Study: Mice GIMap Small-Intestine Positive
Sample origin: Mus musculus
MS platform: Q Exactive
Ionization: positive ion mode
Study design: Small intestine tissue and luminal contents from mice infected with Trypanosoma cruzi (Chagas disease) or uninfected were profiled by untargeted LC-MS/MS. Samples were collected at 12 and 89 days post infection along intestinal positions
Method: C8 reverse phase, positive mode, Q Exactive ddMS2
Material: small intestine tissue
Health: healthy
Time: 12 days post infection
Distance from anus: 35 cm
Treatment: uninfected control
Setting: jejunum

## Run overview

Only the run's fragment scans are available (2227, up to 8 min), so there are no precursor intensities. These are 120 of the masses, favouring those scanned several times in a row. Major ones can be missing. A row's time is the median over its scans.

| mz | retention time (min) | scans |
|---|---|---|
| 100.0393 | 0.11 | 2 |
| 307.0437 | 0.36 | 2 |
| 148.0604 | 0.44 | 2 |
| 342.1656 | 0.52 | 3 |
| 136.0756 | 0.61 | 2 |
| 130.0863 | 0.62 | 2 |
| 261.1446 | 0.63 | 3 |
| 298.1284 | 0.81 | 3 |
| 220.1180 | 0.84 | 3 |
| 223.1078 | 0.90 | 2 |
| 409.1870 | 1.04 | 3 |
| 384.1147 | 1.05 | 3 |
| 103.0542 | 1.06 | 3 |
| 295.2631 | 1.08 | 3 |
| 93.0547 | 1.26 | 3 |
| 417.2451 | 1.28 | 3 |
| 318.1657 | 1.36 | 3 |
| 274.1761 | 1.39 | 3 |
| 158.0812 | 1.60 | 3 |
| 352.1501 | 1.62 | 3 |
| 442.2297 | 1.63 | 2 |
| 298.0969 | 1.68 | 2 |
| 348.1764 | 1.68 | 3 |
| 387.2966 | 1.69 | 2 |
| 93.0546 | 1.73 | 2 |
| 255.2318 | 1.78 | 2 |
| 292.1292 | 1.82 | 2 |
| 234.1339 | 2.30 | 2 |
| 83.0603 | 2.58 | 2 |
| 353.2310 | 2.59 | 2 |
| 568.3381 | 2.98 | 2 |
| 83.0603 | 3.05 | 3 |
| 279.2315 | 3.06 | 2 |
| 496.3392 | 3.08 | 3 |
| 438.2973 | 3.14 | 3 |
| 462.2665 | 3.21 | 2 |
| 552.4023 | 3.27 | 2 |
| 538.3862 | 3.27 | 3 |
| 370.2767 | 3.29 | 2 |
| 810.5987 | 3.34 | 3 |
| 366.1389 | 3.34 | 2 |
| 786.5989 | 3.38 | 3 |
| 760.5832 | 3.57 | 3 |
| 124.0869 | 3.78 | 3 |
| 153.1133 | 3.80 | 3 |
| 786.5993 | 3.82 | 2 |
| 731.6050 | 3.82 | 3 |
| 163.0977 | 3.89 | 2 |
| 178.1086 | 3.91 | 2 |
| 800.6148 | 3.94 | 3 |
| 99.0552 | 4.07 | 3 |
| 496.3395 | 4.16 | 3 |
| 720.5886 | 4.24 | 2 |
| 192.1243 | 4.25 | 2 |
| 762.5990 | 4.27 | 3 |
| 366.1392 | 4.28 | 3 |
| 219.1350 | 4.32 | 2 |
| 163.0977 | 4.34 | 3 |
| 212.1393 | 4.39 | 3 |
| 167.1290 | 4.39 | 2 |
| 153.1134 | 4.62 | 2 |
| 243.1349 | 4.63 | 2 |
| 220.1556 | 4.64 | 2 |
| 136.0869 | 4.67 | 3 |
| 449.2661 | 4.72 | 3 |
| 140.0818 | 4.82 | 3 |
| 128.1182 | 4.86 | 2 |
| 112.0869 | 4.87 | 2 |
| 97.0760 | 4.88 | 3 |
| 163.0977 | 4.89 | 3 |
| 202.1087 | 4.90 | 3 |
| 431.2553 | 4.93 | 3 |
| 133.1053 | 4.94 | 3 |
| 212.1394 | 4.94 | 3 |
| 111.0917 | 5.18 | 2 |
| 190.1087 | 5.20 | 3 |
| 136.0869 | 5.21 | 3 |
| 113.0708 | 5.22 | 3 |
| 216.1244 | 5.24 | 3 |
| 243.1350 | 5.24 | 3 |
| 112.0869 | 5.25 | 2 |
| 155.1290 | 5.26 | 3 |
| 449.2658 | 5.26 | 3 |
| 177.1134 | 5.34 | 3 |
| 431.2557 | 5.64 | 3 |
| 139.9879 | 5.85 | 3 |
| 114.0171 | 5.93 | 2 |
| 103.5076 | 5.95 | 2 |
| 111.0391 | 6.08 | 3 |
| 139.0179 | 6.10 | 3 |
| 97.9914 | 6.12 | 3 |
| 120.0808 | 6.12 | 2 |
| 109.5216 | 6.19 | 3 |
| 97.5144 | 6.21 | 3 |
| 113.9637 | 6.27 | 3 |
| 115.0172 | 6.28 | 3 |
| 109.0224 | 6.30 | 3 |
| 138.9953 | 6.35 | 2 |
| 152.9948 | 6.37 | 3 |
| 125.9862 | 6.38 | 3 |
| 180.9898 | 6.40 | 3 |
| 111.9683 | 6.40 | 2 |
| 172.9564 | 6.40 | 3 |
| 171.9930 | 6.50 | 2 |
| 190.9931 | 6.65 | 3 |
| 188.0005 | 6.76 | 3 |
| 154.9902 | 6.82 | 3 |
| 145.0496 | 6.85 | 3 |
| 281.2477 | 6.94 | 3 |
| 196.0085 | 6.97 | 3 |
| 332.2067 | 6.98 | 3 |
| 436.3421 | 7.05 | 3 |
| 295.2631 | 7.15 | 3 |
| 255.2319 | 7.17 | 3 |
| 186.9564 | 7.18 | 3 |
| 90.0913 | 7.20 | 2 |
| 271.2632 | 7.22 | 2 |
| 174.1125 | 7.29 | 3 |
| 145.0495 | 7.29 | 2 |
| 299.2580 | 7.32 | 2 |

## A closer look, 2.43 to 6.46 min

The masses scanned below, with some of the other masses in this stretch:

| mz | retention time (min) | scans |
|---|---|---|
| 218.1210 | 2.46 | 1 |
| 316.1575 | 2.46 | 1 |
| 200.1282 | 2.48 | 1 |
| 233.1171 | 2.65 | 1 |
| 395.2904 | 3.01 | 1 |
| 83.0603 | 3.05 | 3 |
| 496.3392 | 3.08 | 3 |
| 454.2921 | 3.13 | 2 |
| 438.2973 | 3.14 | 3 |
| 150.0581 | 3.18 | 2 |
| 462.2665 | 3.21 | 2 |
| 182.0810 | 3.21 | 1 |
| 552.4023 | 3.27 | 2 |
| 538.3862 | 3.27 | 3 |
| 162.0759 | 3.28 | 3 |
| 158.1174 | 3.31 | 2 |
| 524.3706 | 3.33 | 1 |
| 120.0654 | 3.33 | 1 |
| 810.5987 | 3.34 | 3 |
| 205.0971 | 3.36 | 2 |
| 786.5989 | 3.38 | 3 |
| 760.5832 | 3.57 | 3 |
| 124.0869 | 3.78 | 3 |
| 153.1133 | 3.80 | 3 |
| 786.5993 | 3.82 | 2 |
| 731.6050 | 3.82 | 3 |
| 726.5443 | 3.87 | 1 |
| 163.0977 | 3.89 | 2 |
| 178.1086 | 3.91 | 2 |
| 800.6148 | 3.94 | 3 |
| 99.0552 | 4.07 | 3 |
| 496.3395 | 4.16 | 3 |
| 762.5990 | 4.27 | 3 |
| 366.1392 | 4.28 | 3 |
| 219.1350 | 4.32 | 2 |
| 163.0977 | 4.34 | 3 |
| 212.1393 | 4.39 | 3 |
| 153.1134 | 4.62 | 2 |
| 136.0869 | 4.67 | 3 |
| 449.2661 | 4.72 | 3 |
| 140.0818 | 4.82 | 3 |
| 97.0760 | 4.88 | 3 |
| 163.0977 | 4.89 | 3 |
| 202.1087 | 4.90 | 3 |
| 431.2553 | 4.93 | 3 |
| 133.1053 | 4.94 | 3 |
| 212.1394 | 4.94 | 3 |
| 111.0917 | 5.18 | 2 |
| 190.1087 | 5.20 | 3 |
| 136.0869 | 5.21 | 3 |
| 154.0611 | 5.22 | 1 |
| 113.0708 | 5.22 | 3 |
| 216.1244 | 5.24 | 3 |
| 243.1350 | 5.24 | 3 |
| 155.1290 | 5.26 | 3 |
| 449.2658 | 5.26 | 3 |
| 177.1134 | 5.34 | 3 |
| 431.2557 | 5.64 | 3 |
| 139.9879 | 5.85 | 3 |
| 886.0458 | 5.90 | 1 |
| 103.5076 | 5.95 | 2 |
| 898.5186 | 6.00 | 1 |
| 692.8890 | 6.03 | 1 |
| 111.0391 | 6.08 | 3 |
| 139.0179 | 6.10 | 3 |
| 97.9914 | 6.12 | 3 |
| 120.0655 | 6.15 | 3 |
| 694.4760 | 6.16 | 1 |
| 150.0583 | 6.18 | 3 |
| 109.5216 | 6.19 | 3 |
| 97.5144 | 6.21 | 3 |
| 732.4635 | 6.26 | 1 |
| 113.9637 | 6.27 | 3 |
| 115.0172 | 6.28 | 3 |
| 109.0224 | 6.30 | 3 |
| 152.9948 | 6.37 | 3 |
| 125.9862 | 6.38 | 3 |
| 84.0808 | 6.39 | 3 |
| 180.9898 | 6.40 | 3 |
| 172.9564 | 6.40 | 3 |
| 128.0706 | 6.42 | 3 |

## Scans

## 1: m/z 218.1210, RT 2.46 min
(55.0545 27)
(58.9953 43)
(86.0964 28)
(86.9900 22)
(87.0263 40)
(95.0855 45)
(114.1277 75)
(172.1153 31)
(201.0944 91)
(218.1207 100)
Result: Ion C10H20NO2S+, likely [M+H]+ of C10H19NO2S; structure open. Confidence 0.98.
Annotated peaks: m/z 55.0545 C4H7+ | m/z 58.9953 C2H3S+ | m/z 86.0964 C5H12N+ | m/z 86.9900 C3H3OS+ | m/z 87.0263 C4H7S+ | m/z 95.0855 C7H11+ | m/z 114.1277 C7H16N+ | m/z 172.1153 C9H18NS+ (CH2O2 lost) | m/z 201.0944 C10H17O2S+ (NH3 lost) | m/z 218.1207 precursor
Ranked candidates for C10H19NO2S [M+H]+: 2-hexyl-1,3-thiazolidine-4-carboxylic acid, CCCCCCC1NC(C(=O)O)CS1 38% | something else 62%

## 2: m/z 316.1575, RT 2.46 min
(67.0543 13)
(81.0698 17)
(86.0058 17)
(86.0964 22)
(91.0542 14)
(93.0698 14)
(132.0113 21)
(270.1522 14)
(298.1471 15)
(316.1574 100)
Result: Ion C15H26NO4S+, likely [M+H]+ of C15H25NO4S; structure open. Confidence 0.76. Class: Carboxylic acids and derivatives.
Annotated peaks: m/z 67.0543 C5H7+ | m/z 81.0698 C6H9+ | m/z 86.0058 C3H4NS+ | m/z 86.0964 C5H12N+ | m/z 91.0542 C7H7+ | m/z 93.0698 C7H9+ | m/z 132.0113 C4H6NO2S+ | m/z 270.1522 C14H24NO2S+ (CH2O2 lost) | m/z 298.1471 C15H24NO3S+ (H2O lost) | m/z 316.1574 precursor
Ranked candidates for C15H25NO4S [M+H]+: O=C(O)CCCCCCC=CCCC1NC(C(=O)O)CS1 (in silico) 13% | something else 87%

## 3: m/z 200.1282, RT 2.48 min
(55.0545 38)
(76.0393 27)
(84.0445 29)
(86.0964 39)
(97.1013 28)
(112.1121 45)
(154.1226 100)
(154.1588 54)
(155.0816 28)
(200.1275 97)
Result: The ion is C10H18NO3+. Confidence 0.99.
Annotated peaks: m/z 55.0545 C4H7+ | m/z 76.0393 C2H6NO2+ | m/z 84.0445 C4H6NO+ | m/z 86.0964 C5H12N+ | m/z 97.1013 C7H13+ | m/z 112.1121 C7H14N+ (C3H4O3 lost) | m/z 154.1226 C9H16NO+ (CH2O2 lost) | m/z 200.1275 precursor

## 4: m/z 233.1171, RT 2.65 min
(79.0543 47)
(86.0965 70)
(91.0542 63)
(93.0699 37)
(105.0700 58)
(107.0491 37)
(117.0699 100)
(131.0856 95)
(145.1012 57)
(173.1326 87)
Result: Fragments with one fitting formula: 173.1326 C13H17+, 145.1012 C11H13+, 131.0856 C10H11+, 117.0699 C9H9+, 107.0491 C7H7O+, 105.0700 C8H9+, 93.0699 C7H9+, 91.0542 C7H7+, 86.0965 C5H12N+, 79.0543 C6H7+.

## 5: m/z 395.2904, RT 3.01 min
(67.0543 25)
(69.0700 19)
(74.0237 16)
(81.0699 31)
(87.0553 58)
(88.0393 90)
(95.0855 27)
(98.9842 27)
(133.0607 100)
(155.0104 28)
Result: Tentative: FA 18:2 amide of asparagine (C22H38N2O4, [M+H]+).
Annotated peaks: m/z 67.0543 C5H7+ | m/z 69.0700 C5H9+ | m/z 74.0237 C2H4NO2+ | m/z 81.0699 C6H9+ | m/z 87.0553 C3H7N2O+ | m/z 88.0393 C3H6NO2+ | m/z 95.0855 C7H11+ | m/z 133.0607 C4H9N2O3+

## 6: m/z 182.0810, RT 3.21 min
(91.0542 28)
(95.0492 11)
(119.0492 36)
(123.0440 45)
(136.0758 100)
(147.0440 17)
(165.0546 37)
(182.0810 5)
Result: [M+H]+ of Tyrosine (C9H11NO3); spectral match. NC(Cc1ccc(O)cc1)C(=O)O. Class: Organic acids and derivatives > Carboxylic acids and derivatives.
Annotated peaks: m/z 91.0542 C7H7+ (C2H5NO3 lost) | m/z 95.0492 C6H7O+ (C3H5NO2 lost) | m/z 119.0492 C8H7O+ (CH5NO2 lost) | m/z 123.0440 C7H7O2+ (C2H5NO lost) | m/z 136.0758 C8H10NO+ (CH2O2 lost) | m/z 147.0440 C9H7O2+ (H2O + NH3 lost) | m/z 165.0546 C9H9O3+ (NH3 lost) | m/z 182.0810 precursor

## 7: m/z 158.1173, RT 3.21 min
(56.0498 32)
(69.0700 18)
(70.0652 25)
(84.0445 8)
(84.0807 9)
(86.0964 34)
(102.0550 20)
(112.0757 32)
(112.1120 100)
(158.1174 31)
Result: Ion C8H16NO2+, likely [M+H]+ of C8H15NO2; structure open. Confidence 0.87.
Annotated peaks: m/z 56.0498 C3H6N+ | m/z 69.0700 C5H9+ (C3H7NO2 lost) | m/z 70.0652 C4H8N+ (C4H8O2 lost) | m/z 84.0445 C4H6NO+ (C4H10O lost) | m/z 84.0807 C5H10N+ (C3H6O2 lost) | m/z 86.0964 C5H12N+ (C3H4O2 lost) | m/z 102.0550 C4H8NO2+ (C4H8 lost) | m/z 112.0757 C6H10NO+ (C2H6O lost) | m/z 112.1120 C7H14N+ (CH2O2 lost) | m/z 158.1174 precursor
Ranked candidates for C8H15NO2 [M+H]+: 2-(ethenylamino)-4-methylpentanoic acid, C=CNC(CC(C)C)C(=O)O 13% | 2-methyl-4-(2-methylpropyl)-1,3-oxazolidin-5-one, CC(C)CC1NC(C)OC1=O 4% | something else 83%

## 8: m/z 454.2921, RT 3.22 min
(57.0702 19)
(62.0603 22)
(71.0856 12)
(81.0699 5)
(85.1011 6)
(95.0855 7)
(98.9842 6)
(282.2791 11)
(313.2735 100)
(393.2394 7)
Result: Level 3: LPE 16:0 | C21H44NO7P | [M+H]+. Branching and the place of the chain on the backbone are not determined.
Annotated peaks: m/z 57.0702 C4H9+ | m/z 62.0603 C2H8NO+ | m/z 71.0856 C5H11+ | m/z 81.0699 C6H9+ | m/z 85.1011 C6H13+ | m/z 95.0855 C7H11+ | m/z 98.9842 H4O4P+ | m/z 282.2791 C18H36NO+ | m/z 313.2735 C19H37O3+ | m/z 393.2394 C19H38O6P+ (C2H7NO lost)

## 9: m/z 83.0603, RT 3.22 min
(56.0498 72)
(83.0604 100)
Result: Ion C4H7N2+, likely [M+H]+ of C4H6N2; structure open. Confidence 0.99. Class: Azoles.
Annotated peaks: m/z 56.0498 C3H6N+ (HCN lost) | m/z 83.0604 precursor
Ranked candidates for C4H6N2 [M+H]+: Fomepizole, Cc1cn[nH]c1 40% | 1-Methylimidazole, Cn1ccnc1 5% | 2-(methylideneamino)propanenitrile, C=NC(C)C#N 4% | something else 51%

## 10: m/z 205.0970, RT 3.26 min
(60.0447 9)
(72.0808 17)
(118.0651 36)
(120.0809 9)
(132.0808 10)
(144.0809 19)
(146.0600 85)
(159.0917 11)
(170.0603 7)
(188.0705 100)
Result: Putatively Tryptophan (C11H12N2O2, [M+H]+): NC(Cc1c[nH]c2ccccc12)C(=O)O Ambiguous: O=C(O)CNCc1c[nH]c2ccccc12 fits too.
Annotated peaks: m/z 118.0651 C8H8N+ (C3H5NO2 lost) | m/z 132.0808 C9H10N+ (C2H3NO2 lost) | m/z 144.0809 C10H10N+ (CH3NO2 lost) | m/z 146.0600 C9H8NO+ (C2H5NO lost) | m/z 159.0917 C10H11N2+ (CH2O2 lost) | m/z 170.0603 C11H8NO+ (H2O + NH3 lost) | m/z 188.0705 C11H10NO2+ (NH3 lost)

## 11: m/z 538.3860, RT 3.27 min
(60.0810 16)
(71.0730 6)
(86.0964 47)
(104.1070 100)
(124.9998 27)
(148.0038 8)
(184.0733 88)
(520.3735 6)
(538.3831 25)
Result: Fragments are those of a lysophosphatidylcholine. Mass fits LPC 19:0, C27H56NO7P, as [M+H]+.
Annotated peaks: m/z 60.0810 C3H10N+ | m/z 86.0964 C5H12N+ | m/z 104.1070 C5H14NO+ | m/z 124.9998 C2H6O4P+ | m/z 184.0733 C5H15NO4P+ | m/z 520.3735 C27H55NO6P+ (H2O lost) | m/z 538.3831 precursor

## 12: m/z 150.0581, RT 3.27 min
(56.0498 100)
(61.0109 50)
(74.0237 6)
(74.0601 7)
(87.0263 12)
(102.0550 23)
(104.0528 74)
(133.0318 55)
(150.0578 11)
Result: Putatively Methionine (C5H11NO2S, [M+H]+): CSCCC(N)C(=O)O. Compound class: Carboxylic acids and derivatives.
Annotated peaks: m/z 56.0498 C3H6N+ (C2H6O2S lost) | m/z 61.0109 C2H5S+ (C3H7NO2 lost) | m/z 74.0237 C2H4NO2+ (C3H8S lost) | m/z 74.0601 C3H8NO+ (C2H4OS lost) | m/z 87.0263 C4H7S+ (CH5NO2 lost) | m/z 102.0550 C4H8NO2+ (CH4S lost) | m/z 104.0528 C4H10NS+ (CH2O2 lost) | m/z 133.0318 C5H9O2S+ (NH3 lost) | m/z 150.0578 precursor

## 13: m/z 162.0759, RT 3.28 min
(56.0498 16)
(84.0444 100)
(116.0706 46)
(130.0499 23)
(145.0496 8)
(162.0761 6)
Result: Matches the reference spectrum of Glutamic acid gamma methyl ester. Formula C6H11NO4, ion [M+H]+, structure COC(=O)CCC(N)C(=O)O.
Annotated peaks: m/z 56.0498 C3H6N+ | m/z 84.0444 C4H6NO+ (C2H6O3 lost) | m/z 116.0706 C5H10NO2+ (CH2O2 lost) | m/z 130.0499 C5H8NO3+ (CH4O lost) | m/z 145.0496 C6H9O4+ (NH3 lost) | m/z 162.0761 precursor

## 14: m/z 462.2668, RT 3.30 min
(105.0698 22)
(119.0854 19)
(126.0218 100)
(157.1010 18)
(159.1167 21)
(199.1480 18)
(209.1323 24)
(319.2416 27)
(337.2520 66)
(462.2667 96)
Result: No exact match. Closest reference: Taurocholic acid, CC(CCC(=O)NCCS(=O)(=O)O)C1CCC2C3C(O)CC4CC(O)CCC4(C)C3CC(O)C12C ([M+H-2H2O]+ 480.2778), shifted by -18.0106 (-H2O). 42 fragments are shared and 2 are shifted. That gives C26H40NO4S+.
Annotated peaks: m/z 105.0698 C8H9+ | m/z 119.0854 C9H11+ | m/z 126.0218 C2H8NO3S+ | m/z 157.1010 C12H13+ | m/z 159.1167 C12H15+ | m/z 199.1480 C15H19+ | m/z 209.1323 C16H17+ | m/z 319.2416 C24H31+ | m/z 337.2520 C24H33O+ | m/z 462.2667 precursor

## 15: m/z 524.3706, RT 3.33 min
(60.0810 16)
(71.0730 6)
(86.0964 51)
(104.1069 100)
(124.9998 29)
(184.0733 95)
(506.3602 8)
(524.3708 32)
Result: [M+H]+ of LPC 18:0, C26H54NO7P (rule-based lipid annotation).
Annotated peaks: m/z 60.0810 C3H10N+ | m/z 86.0964 C5H12N+ | m/z 104.1069 C5H14NO+ | m/z 124.9998 C2H6O4P+ | m/z 184.0733 C5H15NO4P+ | m/z 506.3602 C26H53NO6P+ (H2O lost) | m/z 524.3708 precursor

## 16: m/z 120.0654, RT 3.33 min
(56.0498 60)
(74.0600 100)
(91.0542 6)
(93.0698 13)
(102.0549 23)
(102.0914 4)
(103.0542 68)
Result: Ion C4H10NO3+, likely [M+H]+ of C4H9NO3; structure open. Confidence 0.96. Class: Carboxylic acids and derivatives.
Annotated peaks: m/z 56.0498 C3H6N+ (CH2O2 + H2O lost) | m/z 74.0600 C3H8NO+ (CH2O2 lost) | m/z 102.0549 C4H8NO2+ (H2O lost)
Ranked candidates for C4H9NO3 [M+H]+: threonine, CC(O)C(N)C(=O)O 43% | O=C(O)CNCCO 7% | something else 50%

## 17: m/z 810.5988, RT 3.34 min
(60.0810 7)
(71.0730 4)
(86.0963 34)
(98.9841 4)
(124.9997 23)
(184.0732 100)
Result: Level 3: PC 38:4 | C46H84NO8P | [M+H]+.
Annotated peaks: m/z 60.0810 C3H10N+ | m/z 86.0963 C5H12N+ | m/z 98.9841 H4O4P+ | m/z 124.9997 C2H6O4P+ | m/z 184.0732 C5H15NO4P+

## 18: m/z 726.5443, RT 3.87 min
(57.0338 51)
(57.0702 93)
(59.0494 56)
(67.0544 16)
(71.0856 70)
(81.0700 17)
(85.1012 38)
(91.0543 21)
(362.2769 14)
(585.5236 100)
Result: Best ion formula, uncertain: C41H77NO7P+. Confidence 0.82. Class: Glycerophospholipids.
Annotated peaks: m/z 57.0338 C3H5O+ | m/z 57.0702 C4H9+ | m/z 59.0494 C3H7O+ | m/z 67.0544 C5H7+ | m/z 71.0856 C5H11+ | m/z 81.0700 C6H9+ | m/z 85.1012 C6H13+ | m/z 91.0543 C7H7+ | m/z 585.5236 C39H69O3+

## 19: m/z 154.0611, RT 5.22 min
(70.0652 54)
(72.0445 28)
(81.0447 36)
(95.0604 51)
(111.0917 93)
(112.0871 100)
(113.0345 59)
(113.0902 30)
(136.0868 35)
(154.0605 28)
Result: Best ion formula, uncertain: C6H8N3O2+.

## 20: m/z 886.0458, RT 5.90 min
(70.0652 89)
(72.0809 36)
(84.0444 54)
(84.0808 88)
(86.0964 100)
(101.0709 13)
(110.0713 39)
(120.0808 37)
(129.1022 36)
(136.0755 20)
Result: Fragments with one fitting formula: 136.0755 C8H10NO+, 129.1022 C6H13N2O+, 120.0808 C8H10N+, 110.0713 C5H8N3+, 101.0709 C4H9N2O+, 86.0964 C5H12N+, 84.0808 C5H10N+, 84.0444 C4H6NO+, 72.0809 C4H10N+, 70.0652 C4H8N+.

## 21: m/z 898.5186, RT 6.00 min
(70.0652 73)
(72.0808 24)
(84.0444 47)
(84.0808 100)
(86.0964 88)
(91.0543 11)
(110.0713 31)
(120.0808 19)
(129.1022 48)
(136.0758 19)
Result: Fragments with one fitting formula: 136.0758 C8H10NO+, 129.1022 C6H13N2O+, 120.0808 C8H10N+, 110.0713 C5H8N3+, 91.0543 C7H7+, 86.0964 C5H12N+, 84.0808 C5H10N+, 84.0444 C4H6NO+, 72.0808 C4H10N+, 70.0652 C4H8N+.

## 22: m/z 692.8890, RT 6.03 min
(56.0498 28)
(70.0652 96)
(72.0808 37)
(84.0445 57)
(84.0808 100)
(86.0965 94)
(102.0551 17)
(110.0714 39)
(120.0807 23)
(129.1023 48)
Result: Fragments with one fitting formula: 129.1023 C6H13N2O+, 120.0807 C8H10N+, 110.0714 C5H8N3+, 102.0551 C4H8NO2+, 86.0965 C5H12N+, 84.0808 C5H10N+, 84.0445 C4H6NO+, 72.0808 C4H10N+, 70.0652 C4H8N+, 56.0498 C3H6N+.

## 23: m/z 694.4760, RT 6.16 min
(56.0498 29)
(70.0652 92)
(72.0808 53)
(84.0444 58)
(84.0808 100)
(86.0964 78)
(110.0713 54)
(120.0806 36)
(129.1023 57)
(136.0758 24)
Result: Fragments with one fitting formula: 136.0758 C8H10NO+, 129.1023 C6H13N2O+, 120.0806 C8H10N+, 110.0713 C5H8N3+, 86.0964 C5H12N+, 84.0808 C5H10N+, 84.0444 C4H6NO+, 72.0808 C4H10N+, 70.0652 C4H8N+, 56.0498 C3H6N+.

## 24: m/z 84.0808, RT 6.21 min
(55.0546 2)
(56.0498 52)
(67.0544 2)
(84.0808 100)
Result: The ion is C5H10N+. Confidence 1.00.
Annotated peaks: m/z 55.0546 C4H7+ (CH3N lost) | m/z 56.0498 C3H6N+ (C2H4 lost) | m/z 67.0544 C5H7+ (NH3 lost) | m/z 84.0808 precursor

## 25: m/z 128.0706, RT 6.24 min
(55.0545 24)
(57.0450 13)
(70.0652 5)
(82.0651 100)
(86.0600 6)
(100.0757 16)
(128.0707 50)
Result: The ion is C6H10NO2+. Confidence 1.00.
Annotated peaks: m/z 55.0545 C4H7+ (C2H3NO2 lost) | m/z 70.0652 C4H8N+ (C2H2O2 lost) | m/z 82.0651 C5H8N+ (CH2O2 lost) | m/z 86.0600 C4H8NO+ (C2H2O lost) | m/z 100.0757 C5H10NO+ (CO lost) | m/z 128.0707 precursor

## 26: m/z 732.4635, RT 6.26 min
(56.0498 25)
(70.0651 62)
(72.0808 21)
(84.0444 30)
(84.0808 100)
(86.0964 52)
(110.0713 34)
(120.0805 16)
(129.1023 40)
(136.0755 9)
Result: Fragments with one fitting formula: 129.1023 C6H13N2O+, 120.0805 C8H10N+, 110.0713 C5H8N3+, 86.0964 C5H12N+, 84.0808 C5H10N+, 84.0444 C4H6NO+, 72.0808 C4H10N+, 70.0651 C4H8N+, 56.0498 C3H6N+.

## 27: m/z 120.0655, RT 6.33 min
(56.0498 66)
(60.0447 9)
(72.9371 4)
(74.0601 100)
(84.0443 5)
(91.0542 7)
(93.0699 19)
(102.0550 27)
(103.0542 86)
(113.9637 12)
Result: Ion C4H10NO3+, likely [M+H]+ of C4H9NO3; structure open. Confidence 0.96.
Annotated peaks: m/z 56.0498 C3H6N+ (CH2O2 + H2O lost) | m/z 60.0447 C2H6NO+ (C2H4O2 lost) | m/z 74.0601 C3H8NO+ (CH2O2 lost) | m/z 84.0443 C4H6NO+ (2 H2O lost) | m/z 102.0550 C4H8NO2+ (H2O lost)
Ranked candidates for C4H9NO3 [M+H]+: threonine, CC(O)C(N)C(=O)O 29% | O=C(O)CNCCO 7% | something else 64%

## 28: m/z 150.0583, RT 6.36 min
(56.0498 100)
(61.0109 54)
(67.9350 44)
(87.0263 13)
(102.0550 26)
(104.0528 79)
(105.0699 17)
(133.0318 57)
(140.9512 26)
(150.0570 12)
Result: Formula C5H11NO2S, ion [M+H]+. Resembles Methionine (C(CSC)C(N)C(=O)O) but not peak for peak; possibly an isomer. Belongs to Carboxylic acids and derivatives.
Annotated peaks: m/z 56.0498 C3H6N+ (C2H6O2S lost) | m/z 61.0109 C2H5S+ (C3H7NO2 lost) | m/z 87.0263 C4H7S+ (CH5NO2 lost) | m/z 102.0550 C4H8NO2+ (CH4S lost) | m/z 104.0528 C4H10NS+ (CH2O2 lost) | m/z 133.0318 C5H9O2S+ (NH3 lost) | m/z 150.0570 precursor

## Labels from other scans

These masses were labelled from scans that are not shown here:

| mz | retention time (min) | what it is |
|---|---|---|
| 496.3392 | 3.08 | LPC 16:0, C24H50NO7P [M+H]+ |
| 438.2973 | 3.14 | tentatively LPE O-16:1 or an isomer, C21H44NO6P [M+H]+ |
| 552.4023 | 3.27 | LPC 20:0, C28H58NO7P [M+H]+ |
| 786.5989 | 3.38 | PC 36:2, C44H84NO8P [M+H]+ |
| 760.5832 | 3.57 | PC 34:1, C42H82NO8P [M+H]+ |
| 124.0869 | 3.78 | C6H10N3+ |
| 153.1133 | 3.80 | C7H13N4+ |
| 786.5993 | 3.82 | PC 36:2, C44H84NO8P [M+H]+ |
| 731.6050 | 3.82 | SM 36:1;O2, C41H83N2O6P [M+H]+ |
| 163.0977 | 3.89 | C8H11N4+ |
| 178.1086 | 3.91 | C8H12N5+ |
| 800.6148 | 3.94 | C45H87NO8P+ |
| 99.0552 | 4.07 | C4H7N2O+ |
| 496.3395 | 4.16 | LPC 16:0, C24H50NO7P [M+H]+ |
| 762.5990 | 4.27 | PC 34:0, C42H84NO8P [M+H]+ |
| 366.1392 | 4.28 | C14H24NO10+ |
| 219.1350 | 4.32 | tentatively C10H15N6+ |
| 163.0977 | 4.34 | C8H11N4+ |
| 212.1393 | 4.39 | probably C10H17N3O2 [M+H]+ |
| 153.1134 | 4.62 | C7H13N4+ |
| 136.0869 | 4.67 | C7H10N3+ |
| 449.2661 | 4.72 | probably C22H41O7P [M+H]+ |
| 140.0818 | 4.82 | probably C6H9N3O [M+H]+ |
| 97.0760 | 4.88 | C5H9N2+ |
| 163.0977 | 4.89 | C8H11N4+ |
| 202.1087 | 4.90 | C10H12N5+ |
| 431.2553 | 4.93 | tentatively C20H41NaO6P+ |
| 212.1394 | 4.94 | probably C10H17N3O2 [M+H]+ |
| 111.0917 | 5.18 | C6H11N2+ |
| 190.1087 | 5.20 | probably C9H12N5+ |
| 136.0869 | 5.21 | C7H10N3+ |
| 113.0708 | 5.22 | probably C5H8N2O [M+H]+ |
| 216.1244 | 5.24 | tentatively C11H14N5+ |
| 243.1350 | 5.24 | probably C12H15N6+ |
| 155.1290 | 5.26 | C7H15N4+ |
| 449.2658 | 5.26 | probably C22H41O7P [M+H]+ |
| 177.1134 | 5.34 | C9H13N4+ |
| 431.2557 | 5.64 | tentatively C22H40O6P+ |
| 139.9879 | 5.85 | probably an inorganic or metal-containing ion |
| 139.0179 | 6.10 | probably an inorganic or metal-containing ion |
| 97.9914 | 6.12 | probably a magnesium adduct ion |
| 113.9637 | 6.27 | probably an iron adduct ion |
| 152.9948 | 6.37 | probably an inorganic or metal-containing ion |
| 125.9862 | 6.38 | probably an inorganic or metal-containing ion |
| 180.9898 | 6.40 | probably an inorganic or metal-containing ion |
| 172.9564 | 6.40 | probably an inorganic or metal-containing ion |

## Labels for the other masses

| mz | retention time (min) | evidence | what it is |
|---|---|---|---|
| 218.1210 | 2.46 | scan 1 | probably C10H19NO2S [M+H]+ |
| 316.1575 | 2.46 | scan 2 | probably C15H25NO4S [M+H]+ |
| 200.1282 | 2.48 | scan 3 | C10H18NO3+ |
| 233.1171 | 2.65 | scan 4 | unknown |
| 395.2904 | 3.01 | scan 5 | tentatively FA 18:2 amide of asparagine or an isomer, C22H38N2O4 [M+H]+ |
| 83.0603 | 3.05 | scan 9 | probably C4H6N2 [M+H]+ |
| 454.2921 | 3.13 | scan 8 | LPE 16:0, C21H44NO7P [M+H]+ |
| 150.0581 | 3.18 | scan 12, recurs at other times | putatively Methionine, C5H11NO2S [M+H]+ (perhaps background, or a peak's tail) |
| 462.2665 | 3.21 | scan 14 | C26H40NO4S+ |
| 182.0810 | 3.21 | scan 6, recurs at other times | putatively Tyrosine, C9H11NO3 [M+H]+ (perhaps background, or a peak's tail) |
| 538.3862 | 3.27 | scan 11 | LPC 19:0, C27H56NO7P [M+H]+ |
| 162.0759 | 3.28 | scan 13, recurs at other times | putatively Glutamic acid gamma methyl ester, C6H11NO4 [M+H]+ (perhaps background, or a peak's tail) |
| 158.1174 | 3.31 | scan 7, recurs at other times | probably C8H15NO2 [M+H]+ (perhaps background, or a peak's tail) |
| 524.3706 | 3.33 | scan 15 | LPC 18:0, C26H54NO7P [M+H]+ |
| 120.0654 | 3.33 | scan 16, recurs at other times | probably C4H9NO3 [M+H]+ (perhaps background, or a peak's tail) |
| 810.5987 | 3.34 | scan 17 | PC 38:4, C46H84NO8P [M+H]+ |
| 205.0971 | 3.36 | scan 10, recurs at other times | putatively Tryptophan or an isomer, C11H12N2O2 [M+H]+ (perhaps background, or a peak's tail) |
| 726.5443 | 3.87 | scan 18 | tentatively C41H77NO7P+ |
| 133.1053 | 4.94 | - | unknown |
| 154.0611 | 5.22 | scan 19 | tentatively C6H8N3O2+ |
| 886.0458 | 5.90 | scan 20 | unknown |
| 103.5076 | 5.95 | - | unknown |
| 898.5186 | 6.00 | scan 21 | unknown |
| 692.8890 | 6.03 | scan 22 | unknown |
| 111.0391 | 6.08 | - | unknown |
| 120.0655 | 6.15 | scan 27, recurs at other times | probably C4H9NO3 [M+H]+ (perhaps background, or a peak's tail) |
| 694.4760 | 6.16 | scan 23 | unknown |
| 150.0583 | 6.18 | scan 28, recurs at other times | tentatively Methionine or an isomer, C5H11NO2S [M+H]+ (perhaps background, or a peak's tail) |
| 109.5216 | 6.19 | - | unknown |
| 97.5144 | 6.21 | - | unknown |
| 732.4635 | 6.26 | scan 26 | unknown |
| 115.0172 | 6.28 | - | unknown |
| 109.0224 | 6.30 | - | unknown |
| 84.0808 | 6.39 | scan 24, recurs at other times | C5H10N+ (perhaps background, or a peak's tail) |
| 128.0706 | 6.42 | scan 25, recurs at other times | C6H10NO2+ (perhaps background, or a peak's tail) |